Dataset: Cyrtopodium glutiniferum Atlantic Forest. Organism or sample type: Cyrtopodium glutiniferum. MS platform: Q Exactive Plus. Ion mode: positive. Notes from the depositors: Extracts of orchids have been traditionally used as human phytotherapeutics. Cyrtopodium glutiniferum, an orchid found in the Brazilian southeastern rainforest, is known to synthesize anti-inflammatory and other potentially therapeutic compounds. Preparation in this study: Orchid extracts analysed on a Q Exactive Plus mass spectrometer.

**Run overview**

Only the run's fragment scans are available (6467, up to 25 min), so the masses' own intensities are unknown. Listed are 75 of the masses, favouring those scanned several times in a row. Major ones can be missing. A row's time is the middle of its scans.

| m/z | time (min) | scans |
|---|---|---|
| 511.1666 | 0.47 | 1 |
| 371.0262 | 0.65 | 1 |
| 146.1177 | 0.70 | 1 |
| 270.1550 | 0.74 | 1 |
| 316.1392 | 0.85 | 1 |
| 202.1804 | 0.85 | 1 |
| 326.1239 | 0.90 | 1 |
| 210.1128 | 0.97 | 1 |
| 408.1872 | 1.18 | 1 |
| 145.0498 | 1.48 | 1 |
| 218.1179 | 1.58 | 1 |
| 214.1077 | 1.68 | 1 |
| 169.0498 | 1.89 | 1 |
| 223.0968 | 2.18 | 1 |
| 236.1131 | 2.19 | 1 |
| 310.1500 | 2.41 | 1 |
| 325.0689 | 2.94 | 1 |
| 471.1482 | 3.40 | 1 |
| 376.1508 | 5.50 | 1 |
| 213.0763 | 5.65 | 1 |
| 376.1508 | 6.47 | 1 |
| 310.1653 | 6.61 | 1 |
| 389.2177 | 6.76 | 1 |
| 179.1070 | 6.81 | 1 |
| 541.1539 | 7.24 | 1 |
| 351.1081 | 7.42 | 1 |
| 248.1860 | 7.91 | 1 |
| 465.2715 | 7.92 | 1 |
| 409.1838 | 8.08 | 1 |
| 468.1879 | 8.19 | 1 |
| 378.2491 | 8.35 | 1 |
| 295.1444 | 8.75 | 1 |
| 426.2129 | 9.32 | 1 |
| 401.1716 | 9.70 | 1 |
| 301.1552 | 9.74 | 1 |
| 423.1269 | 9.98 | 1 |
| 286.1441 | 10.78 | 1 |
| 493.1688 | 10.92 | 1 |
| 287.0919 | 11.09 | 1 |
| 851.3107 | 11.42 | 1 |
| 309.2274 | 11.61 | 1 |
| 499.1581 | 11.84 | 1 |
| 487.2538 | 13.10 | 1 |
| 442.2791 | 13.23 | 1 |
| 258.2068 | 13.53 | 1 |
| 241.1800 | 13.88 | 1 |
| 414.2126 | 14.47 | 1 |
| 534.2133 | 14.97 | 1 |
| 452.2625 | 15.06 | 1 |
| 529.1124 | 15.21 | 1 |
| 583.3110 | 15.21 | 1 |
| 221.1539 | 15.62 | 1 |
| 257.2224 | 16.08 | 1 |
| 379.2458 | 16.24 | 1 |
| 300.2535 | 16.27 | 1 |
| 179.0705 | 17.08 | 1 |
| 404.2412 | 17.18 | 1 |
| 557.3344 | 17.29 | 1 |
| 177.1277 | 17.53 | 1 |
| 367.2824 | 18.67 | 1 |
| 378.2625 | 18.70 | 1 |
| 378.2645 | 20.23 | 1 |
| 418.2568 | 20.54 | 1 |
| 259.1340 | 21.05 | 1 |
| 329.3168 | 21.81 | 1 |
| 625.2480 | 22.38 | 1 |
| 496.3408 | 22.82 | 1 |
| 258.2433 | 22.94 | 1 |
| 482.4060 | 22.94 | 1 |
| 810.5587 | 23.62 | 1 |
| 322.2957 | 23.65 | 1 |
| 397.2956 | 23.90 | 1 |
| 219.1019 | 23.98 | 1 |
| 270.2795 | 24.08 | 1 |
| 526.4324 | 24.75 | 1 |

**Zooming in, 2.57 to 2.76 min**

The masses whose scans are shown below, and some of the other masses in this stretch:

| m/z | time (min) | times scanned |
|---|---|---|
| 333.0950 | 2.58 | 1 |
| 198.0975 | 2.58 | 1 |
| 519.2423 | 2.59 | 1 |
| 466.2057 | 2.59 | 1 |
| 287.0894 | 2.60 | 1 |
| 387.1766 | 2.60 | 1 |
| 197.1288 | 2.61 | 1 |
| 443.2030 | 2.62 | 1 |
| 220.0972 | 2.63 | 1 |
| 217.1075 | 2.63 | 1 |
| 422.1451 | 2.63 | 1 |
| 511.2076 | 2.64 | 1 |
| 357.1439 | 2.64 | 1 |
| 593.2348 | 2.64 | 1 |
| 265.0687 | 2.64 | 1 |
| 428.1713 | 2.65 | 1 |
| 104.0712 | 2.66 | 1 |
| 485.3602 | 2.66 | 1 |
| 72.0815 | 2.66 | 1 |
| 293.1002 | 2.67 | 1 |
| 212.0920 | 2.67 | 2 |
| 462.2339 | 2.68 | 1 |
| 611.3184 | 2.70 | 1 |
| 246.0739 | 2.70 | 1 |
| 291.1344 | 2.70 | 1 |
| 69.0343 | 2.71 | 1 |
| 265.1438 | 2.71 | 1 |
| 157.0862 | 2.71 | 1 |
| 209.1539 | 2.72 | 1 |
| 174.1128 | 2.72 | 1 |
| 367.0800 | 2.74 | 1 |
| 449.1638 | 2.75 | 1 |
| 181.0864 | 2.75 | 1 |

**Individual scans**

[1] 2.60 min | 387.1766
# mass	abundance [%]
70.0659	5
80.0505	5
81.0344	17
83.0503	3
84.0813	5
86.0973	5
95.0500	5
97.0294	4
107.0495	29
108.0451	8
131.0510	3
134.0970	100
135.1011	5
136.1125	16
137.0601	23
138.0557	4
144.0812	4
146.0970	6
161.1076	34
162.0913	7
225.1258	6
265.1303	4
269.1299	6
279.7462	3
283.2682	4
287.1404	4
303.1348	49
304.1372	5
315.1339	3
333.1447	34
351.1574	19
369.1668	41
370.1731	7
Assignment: Ion formula probably C17H27N2O8+.
Peak assignments: 369.1668 C17H25N2O7+ | 351.1574 C17H23N2O6+ | 303.1348 C16H19N2O4+ | 287.1404 C16H19N2O3+ | 269.1299 C16H17N2O2+ | 162.0913 C10H12NO+ | 161.1076 C10H13N2+ | 146.0970 C10H12N+ | 138.0557 C7H8NO2+ | 137.0601 C8H9O2+ | 136.1125 C9H14N+ | 134.0970 C9H12N+ | 108.0451 C6H6NO+ | 107.0495 C7H7O+ | 95.0500 C6H7O+ | 86.0973 C5H12N+ | 84.0813 C5H10N+ | 81.0344 C5H5O+ | 80.0505 C5H6N+ | 70.0659 C4H8N+

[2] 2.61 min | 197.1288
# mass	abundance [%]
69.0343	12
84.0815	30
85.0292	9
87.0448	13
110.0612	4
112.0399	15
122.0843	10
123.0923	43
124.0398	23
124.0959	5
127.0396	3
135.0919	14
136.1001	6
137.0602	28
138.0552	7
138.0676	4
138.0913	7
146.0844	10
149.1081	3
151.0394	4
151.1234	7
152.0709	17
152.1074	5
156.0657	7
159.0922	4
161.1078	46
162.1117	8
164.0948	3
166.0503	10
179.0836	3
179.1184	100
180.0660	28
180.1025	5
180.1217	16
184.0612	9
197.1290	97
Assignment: The ion is C10H17N2O2+.
Peak assignments: 197.1290 precursor | 180.1025 C10H14NO2+ | 179.1184 C10H15N2O+ | 161.1078 C10H13N2+ | 152.1074 C9H14NO+ | 152.0709 C8H10NO2+ | 151.1234 C9H15N2+ | 138.0913 C8H12NO+ | 138.0552 C7H8NO2+ | 137.0602 C8H9O2+ | 135.0919 C8H11N2+ | 124.0398 C6H6NO2+ | 123.0923 C7H11N2+ | 122.0843 C7H10N2+• | 112.0399 C5H6NO2+ | 110.0612 C6H8NO+ | 87.0448 C4H7O2+ | 85.0292 C4H5O2+ | 84.0815 C5H10N+ | 69.0343 C4H5O+

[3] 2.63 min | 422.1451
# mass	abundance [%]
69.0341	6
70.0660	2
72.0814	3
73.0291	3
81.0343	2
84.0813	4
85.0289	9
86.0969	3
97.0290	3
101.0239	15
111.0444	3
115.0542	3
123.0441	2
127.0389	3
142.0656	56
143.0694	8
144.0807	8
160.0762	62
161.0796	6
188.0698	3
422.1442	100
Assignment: Ion formula probably C20H24NO9+.
Peak assignments: 422.1442 precursor | 160.0762 C10H10NO+ | 144.0807 C10H10N+ | 142.0656 C10H8N+ | 127.0389 C6H7O3+ | 115.0542 C9H7+ | 111.0444 C6H7O2+ | 101.0239 C4H5O3+ | 97.0290 C5H5O2+ | 86.0969 C5H12N+ | 85.0289 C4H5O2+ | 84.0813 C5H10N+ | 73.0291 C3H5O2+ | 72.0814 C4H10N+ | 69.0341 C4H5O+

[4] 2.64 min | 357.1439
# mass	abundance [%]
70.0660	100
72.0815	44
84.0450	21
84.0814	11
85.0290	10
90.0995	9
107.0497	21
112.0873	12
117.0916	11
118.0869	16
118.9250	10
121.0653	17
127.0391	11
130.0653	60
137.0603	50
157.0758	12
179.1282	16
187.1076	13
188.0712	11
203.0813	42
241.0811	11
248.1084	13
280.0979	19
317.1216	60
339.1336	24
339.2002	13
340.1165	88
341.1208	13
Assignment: Neutral losses: H2O to 339.1336. Low-mass fragments fit 137.0603 C8H9O2+, 130.0653 C9H8N+, 121.0653 C8H9O+, 118.0869 C5H12NO2+, 117.0916 C6H13O2+, 112.0873 C5H10N3+, 107.0497 C7H7O+, 85.0290 C4H5O2+, 84.0814 C5H10N+, 84.0450 C4H6NO+, 72.0815 C4H10N+.

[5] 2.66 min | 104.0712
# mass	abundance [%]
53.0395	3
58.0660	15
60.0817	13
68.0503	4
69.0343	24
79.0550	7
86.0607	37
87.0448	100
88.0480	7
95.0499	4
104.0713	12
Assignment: C4H10NO2+; most likely C4H9NO2 as [M+H]+. No structure assigned.
Peak assignments: 104.0713 precursor | 87.0448 C4H7O2+ | 86.0607 C4H8NO+ | 69.0343 C4H5O+ | 68.0503 C4H6N+ | 60.0817 C3H10N+ | 58.0660 C3H8N+
Chance of each structure for C4H9NO2 [M+H]+: gamma-Aminobutyric acid, NCCCC(=O)O 0.37 | something else 0.63

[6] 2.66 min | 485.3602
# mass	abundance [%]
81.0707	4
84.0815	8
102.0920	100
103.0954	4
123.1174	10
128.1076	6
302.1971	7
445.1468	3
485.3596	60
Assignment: C26H49N2O6+; most likely C26H48N2O6 as [M+H]+. No structure assigned. Likely class: Piperidines.
Peak assignments: 485.3596 precursor | 302.1971 C15H28NO5+ | 128.1076 C7H14NO+ | 123.1174 C9H15+ | 102.0920 C5H12NO+ | 84.0815 C5H10N+ | 81.0707 C6H9+
Chance of each structure for C26H48N2O6 [M+H]+: CC1(C)CC(OC(=O)CCC(=O)OC2CC(C)(C)N(CCO)C(C)(C)C2)CC(C)(C)N1CCO 0.56 | CCON1C(C)(C)CC(OC(=O)CCC(=O)OC2CC(C)(C)N(OCC)C(C)(C)C2)CC1(C)C 0.04 | something else 0.40

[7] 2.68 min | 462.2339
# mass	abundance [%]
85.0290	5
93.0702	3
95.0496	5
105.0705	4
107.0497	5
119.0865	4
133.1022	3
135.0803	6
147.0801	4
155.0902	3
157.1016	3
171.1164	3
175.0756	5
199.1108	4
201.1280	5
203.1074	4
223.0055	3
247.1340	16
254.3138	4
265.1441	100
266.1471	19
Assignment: C21H36NO10+; most likely C21H32O10 as [M+NH4]+. No structure assigned. Likely class: Prenol lipids.
Peak assignments: 265.1441 C15H21O4+ | 247.1340 C15H19O3+ | 203.1074 C13H15O2+ | 201.1280 C14H17O+ | 175.0756 C11H11O2+ | 135.0803 C9H11O+ | 119.0865 C9H11+ | 107.0497 C7H7O+ | 95.0496 C6H7O+ | 85.0290 C4H5O2+
Chance of each structure for C21H32O10 [M+NH4]+: dihydrophaseic acid 4-O-glucoside, CC(C=CC1(O)C2(C)COC1(C)CC(OC1OC(CO)C(O)C(O)C1O)C2)=CC(=O)O 0.13 | CC1C2(OC3OC(CO)C(O)C(O)C3O)CC34CC(=O)OC3(CC(O)C4C)C1(C)CO2 0.05 | something else 0.82

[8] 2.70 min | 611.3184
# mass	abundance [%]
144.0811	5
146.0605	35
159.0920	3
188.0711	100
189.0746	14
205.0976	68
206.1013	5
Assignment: Low-mass fragments fit 146.0605 C9H8NO+, 144.0811 C10H10N+.

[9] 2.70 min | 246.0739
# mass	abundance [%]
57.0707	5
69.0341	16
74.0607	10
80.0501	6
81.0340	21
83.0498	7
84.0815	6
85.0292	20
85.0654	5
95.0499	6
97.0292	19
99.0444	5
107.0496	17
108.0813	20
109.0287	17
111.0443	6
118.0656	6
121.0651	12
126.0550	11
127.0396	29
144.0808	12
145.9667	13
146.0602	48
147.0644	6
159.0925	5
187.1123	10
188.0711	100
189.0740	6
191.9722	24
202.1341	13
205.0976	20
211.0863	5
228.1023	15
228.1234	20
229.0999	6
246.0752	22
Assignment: Ion formula probably C11H13NNaO4+. This ion alone may not settle the call.
Peak assignments: 246.0752 precursor | 188.0711 C11H10NO2+ | 146.0602 C9H8NO+ | 144.0808 C10H10N+ | 127.0396 C6H7O3+ | 126.0550 C6H8NO2+ | 121.0651 C8H9O+ | 118.0656 C8H8N+ | 111.0443 C6H7O2+ | 109.0287 C6H5O2+ | 108.0813 C7H10N+ | 107.0496 C7H7O+ | 99.0444 C5H7O2+ | 97.0292 C5H5O2+ | 95.0499 C6H7O+ | 85.0654 C5H9O+ | 85.0292 C4H5O2+ | 84.0815 C5H10N+ | 83.0498 C5H7O+ | 81.0340 C5H5O+ | 80.0501 C5H6N+ | 74.0607 C3H8NO+ | 69.0341 C4H5O+ | 57.0707 C4H9+

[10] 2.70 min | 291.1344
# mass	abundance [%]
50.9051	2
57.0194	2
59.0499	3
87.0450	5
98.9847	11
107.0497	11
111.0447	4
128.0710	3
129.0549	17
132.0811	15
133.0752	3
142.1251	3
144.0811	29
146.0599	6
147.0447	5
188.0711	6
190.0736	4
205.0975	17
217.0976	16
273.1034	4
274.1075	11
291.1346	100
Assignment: C15H19N2O4+; most likely C15H18N2O4 as [M+H]+. No structure assigned.
Peak assignments: 291.1346 precursor | 217.0976 C12H13N2O2+ | 205.0975 C11H13N2O2+ | 188.0711 C11H10NO2+ | 147.0447 C9H7O2+ | 146.0599 C9H8NO+ | 144.0811 C10H10N+ | 132.0811 C9H10N+ | 129.0549 C6H9O3+ | 128.0710 C6H10NO2+ | 111.0447 C6H7O2+ | 107.0497 C7H7O+ | 87.0450 C4H7O2+ | 59.0499 C3H7O+
Chance of each structure for C15H18N2O4 [M+H]+: O=C(O)CCCNC(Cc1c[nH]c2ccccc12)C(=O)O 0.20 | O=C(CCCO)NC(Cc1c[nH]c2ccccc12)C(=O)O (in silico) 0.03 | something else 0.77

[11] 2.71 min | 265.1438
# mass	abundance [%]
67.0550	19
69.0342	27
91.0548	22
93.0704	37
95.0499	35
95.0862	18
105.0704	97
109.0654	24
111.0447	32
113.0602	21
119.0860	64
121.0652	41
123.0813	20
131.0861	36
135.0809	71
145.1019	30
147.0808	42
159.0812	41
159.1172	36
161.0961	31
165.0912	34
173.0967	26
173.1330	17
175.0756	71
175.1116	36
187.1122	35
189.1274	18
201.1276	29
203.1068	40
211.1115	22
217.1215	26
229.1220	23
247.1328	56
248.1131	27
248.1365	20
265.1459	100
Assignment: The ion is C15H21O4+.
Peak assignments: 265.1459 precursor | 203.1068 C13H15O2+ | 201.1276 C14H17O+ | 189.1274 C13H17O+ | 187.1122 C13H15O+ | 175.0756 C11H11O2+ | 173.1330 C13H17+ | 173.0967 C12H13O+ | 165.0912 C10H13O2+ | 161.0961 C11H13O+ | 159.1172 C12H15+ | 159.0812 C11H11O+ | 147.0808 C10H11O+ | 145.1019 C11H13+ | 135.0809 C9H11O+ | 131.0861 C10H11+ | 123.0813 C8H11O+ | 121.0652 C8H9O+ | 119.0860 C9H11+ | 113.0602 C6H9O2+ | 111.0447 C6H7O2+ | 109.0654 C7H9O+ | 105.0704 C8H9+ | 95.0862 C7H11+ | 95.0499 C6H7O+ | 93.0704 C7H9+ | 91.0548 C7H7+ | 69.0342 C4H5O+ | 67.0550 C5H7+

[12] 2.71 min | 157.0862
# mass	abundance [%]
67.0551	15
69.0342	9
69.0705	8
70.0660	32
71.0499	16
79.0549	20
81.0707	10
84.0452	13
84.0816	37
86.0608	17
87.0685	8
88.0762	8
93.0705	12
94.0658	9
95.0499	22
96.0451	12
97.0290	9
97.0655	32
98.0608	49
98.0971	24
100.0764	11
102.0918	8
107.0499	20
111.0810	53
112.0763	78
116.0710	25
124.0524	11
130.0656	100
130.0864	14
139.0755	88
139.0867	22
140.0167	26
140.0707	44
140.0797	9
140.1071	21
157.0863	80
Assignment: Neutral losses: H2O to 139.0755, CH2O2 to 111.0810, C2H4O2 to 97.0655, CH2O2 + H2O to 93.0705. Low-mass fragments fit 116.0710 C5H10NO2+, 112.0763 C6H10NO+, 111.0810 C7H11O+, 100.0764 C5H10NO+, 98.0608 C5H8NO+, 97.0655 C6H9O+, 97.0290 C5H5O2+, 96.0451 C5H6NO+, 95.0499 C6H7O+, 94.0658 C6H8N+, 93.0705 C7H9+, 88.0762 C4H10NO+, 86.0608 C4H8NO+, 84.0816 C5H10N+, 84.0452 C4H6NO+, 81.0707 C6H9+, 79.0549 C6H7+, 71.0499 C4H7O+, 69.0705 C5H9+, 69.0342 C4H5O+.

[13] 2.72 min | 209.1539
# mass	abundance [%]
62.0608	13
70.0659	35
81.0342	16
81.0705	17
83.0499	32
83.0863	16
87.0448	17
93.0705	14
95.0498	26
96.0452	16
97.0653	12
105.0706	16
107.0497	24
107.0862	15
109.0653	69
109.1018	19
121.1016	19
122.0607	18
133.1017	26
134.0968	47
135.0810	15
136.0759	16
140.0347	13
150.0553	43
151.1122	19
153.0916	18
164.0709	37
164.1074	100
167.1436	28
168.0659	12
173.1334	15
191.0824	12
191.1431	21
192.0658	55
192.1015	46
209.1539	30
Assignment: Neutral losses: H2O to 191.1431, 2 H2O to 173.1334, C2H2O to 167.1436, C4H8 to 153.0916. Low-mass fragments fit 167.1436 C11H19O+, 164.1074 C10H14NO+, 151.1122 C10H15O+, 136.0759 C8H10NO+, 135.0810 C9H11O+, 134.0968 C9H12N+, 133.1017 C10H13+, 121.1016 C9H13+, 109.1018 C8H13+, 109.0653 C7H9O+, 107.0862 C8H11+, 107.0497 C7H7O+, 105.0706 C8H9+, 97.0653 C6H9O+, 95.0498 C6H7O+, 93.0705 C7H9+, 87.0448 C4H7O2+, 83.0863 C6H11+, 83.0499 C5H7O+, 81.0705 C6H9+, 81.0342 C5H5O+.

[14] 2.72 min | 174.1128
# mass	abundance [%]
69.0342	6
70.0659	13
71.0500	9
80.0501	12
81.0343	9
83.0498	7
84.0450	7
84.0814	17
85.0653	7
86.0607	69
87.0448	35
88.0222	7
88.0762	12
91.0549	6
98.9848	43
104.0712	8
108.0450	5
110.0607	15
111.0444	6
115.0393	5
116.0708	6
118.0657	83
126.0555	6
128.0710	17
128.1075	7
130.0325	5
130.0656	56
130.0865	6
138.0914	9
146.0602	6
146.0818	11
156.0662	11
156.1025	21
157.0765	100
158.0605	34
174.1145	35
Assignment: C8H16NO3+; most likely C8H15NO3 as [M+H]+. No structure assigned.

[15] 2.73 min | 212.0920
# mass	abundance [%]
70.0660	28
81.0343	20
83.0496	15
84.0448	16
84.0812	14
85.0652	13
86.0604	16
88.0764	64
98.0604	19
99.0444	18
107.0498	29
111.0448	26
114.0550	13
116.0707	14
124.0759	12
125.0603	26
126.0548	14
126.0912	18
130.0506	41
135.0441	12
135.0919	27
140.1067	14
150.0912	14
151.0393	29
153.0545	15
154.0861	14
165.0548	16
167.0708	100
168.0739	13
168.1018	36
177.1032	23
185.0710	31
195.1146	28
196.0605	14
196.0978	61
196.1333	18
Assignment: C10H14NO4+; most likely C10H13NO4 as [M+H]+. No structure assigned.
Peak assignments: 196.0605 C9H10NO4+ | 168.1018 C9H14NO2+ | 167.0708 C9H11O3+ | 165.0548 C9H9O3+ | 154.0861 C8H12NO2+ | 153.0545 C8H9O3+ | 151.0393 C8H7O3+ | 150.0912 C9H12NO+ | 135.0441 C8H7O2+ | 130.0506 C5H8NO3+ | 126.0912 C7H12NO+ | 126.0548 C6H8NO2+ | 125.0603 C7H9O2+ | 124.0759 C7H10NO+ | 116.0707 C5H10NO2+ | 114.0550 C5H8NO2+ | 111.0448 C6H7O2+ | 107.0498 C7H7O+ | 99.0444 C5H7O2+ | 98.0604 C5H8NO+ | 88.0764 C4H10NO+ | 86.0604 C4H8NO+ | 85.0652 C5H9O+ | 84.0812 C5H10N+ | 84.0448 C4H6NO+ | 83.0496 C5H7O+ | 81.0343 C5H5O+ | 70.0660 C4H8N+

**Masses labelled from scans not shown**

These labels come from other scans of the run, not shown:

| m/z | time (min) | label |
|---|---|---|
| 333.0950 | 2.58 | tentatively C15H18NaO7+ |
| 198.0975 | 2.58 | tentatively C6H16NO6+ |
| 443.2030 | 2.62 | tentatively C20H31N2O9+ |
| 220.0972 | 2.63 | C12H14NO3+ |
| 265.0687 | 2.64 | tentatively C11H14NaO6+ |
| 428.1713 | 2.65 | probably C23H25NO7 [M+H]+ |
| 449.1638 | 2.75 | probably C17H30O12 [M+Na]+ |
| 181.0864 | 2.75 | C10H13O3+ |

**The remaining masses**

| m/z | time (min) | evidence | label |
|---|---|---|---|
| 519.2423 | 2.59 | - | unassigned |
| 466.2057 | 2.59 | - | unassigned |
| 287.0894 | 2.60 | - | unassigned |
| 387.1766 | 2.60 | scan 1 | tentatively C17H27N2O8+ |
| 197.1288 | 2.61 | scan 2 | C10H17N2O2+ |
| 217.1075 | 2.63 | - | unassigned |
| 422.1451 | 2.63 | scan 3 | tentatively C20H24NO9+ |
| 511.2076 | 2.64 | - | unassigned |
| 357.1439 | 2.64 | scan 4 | unassigned |
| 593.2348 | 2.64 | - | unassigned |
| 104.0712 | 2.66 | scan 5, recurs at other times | probably C4H9NO2 [M+H]+ (perhaps background, or a peak's tail) |
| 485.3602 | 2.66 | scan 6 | probably C26H48N2O6 [M+H]+ |
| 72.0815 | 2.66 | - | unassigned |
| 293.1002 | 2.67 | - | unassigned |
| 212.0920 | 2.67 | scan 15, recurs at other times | probably C10H13NO4 [M+H]+ (perhaps background, or a peak's tail) |
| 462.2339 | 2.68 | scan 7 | probably C21H32O10 [M+NH4]+ |
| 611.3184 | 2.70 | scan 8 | unassigned |
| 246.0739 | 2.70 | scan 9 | tentatively C11H13NNaO4+ |
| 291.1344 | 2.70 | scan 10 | probably C15H18N2O4 [M+H]+ |
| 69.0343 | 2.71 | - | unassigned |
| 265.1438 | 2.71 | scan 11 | C15H21O4+ |
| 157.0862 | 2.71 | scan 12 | unassigned |
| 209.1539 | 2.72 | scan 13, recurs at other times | unassigned (perhaps background, or a peak's tail) |
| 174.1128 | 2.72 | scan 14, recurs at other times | probably C8H15NO3 [M+H]+ (perhaps background, or a peak's tail) |
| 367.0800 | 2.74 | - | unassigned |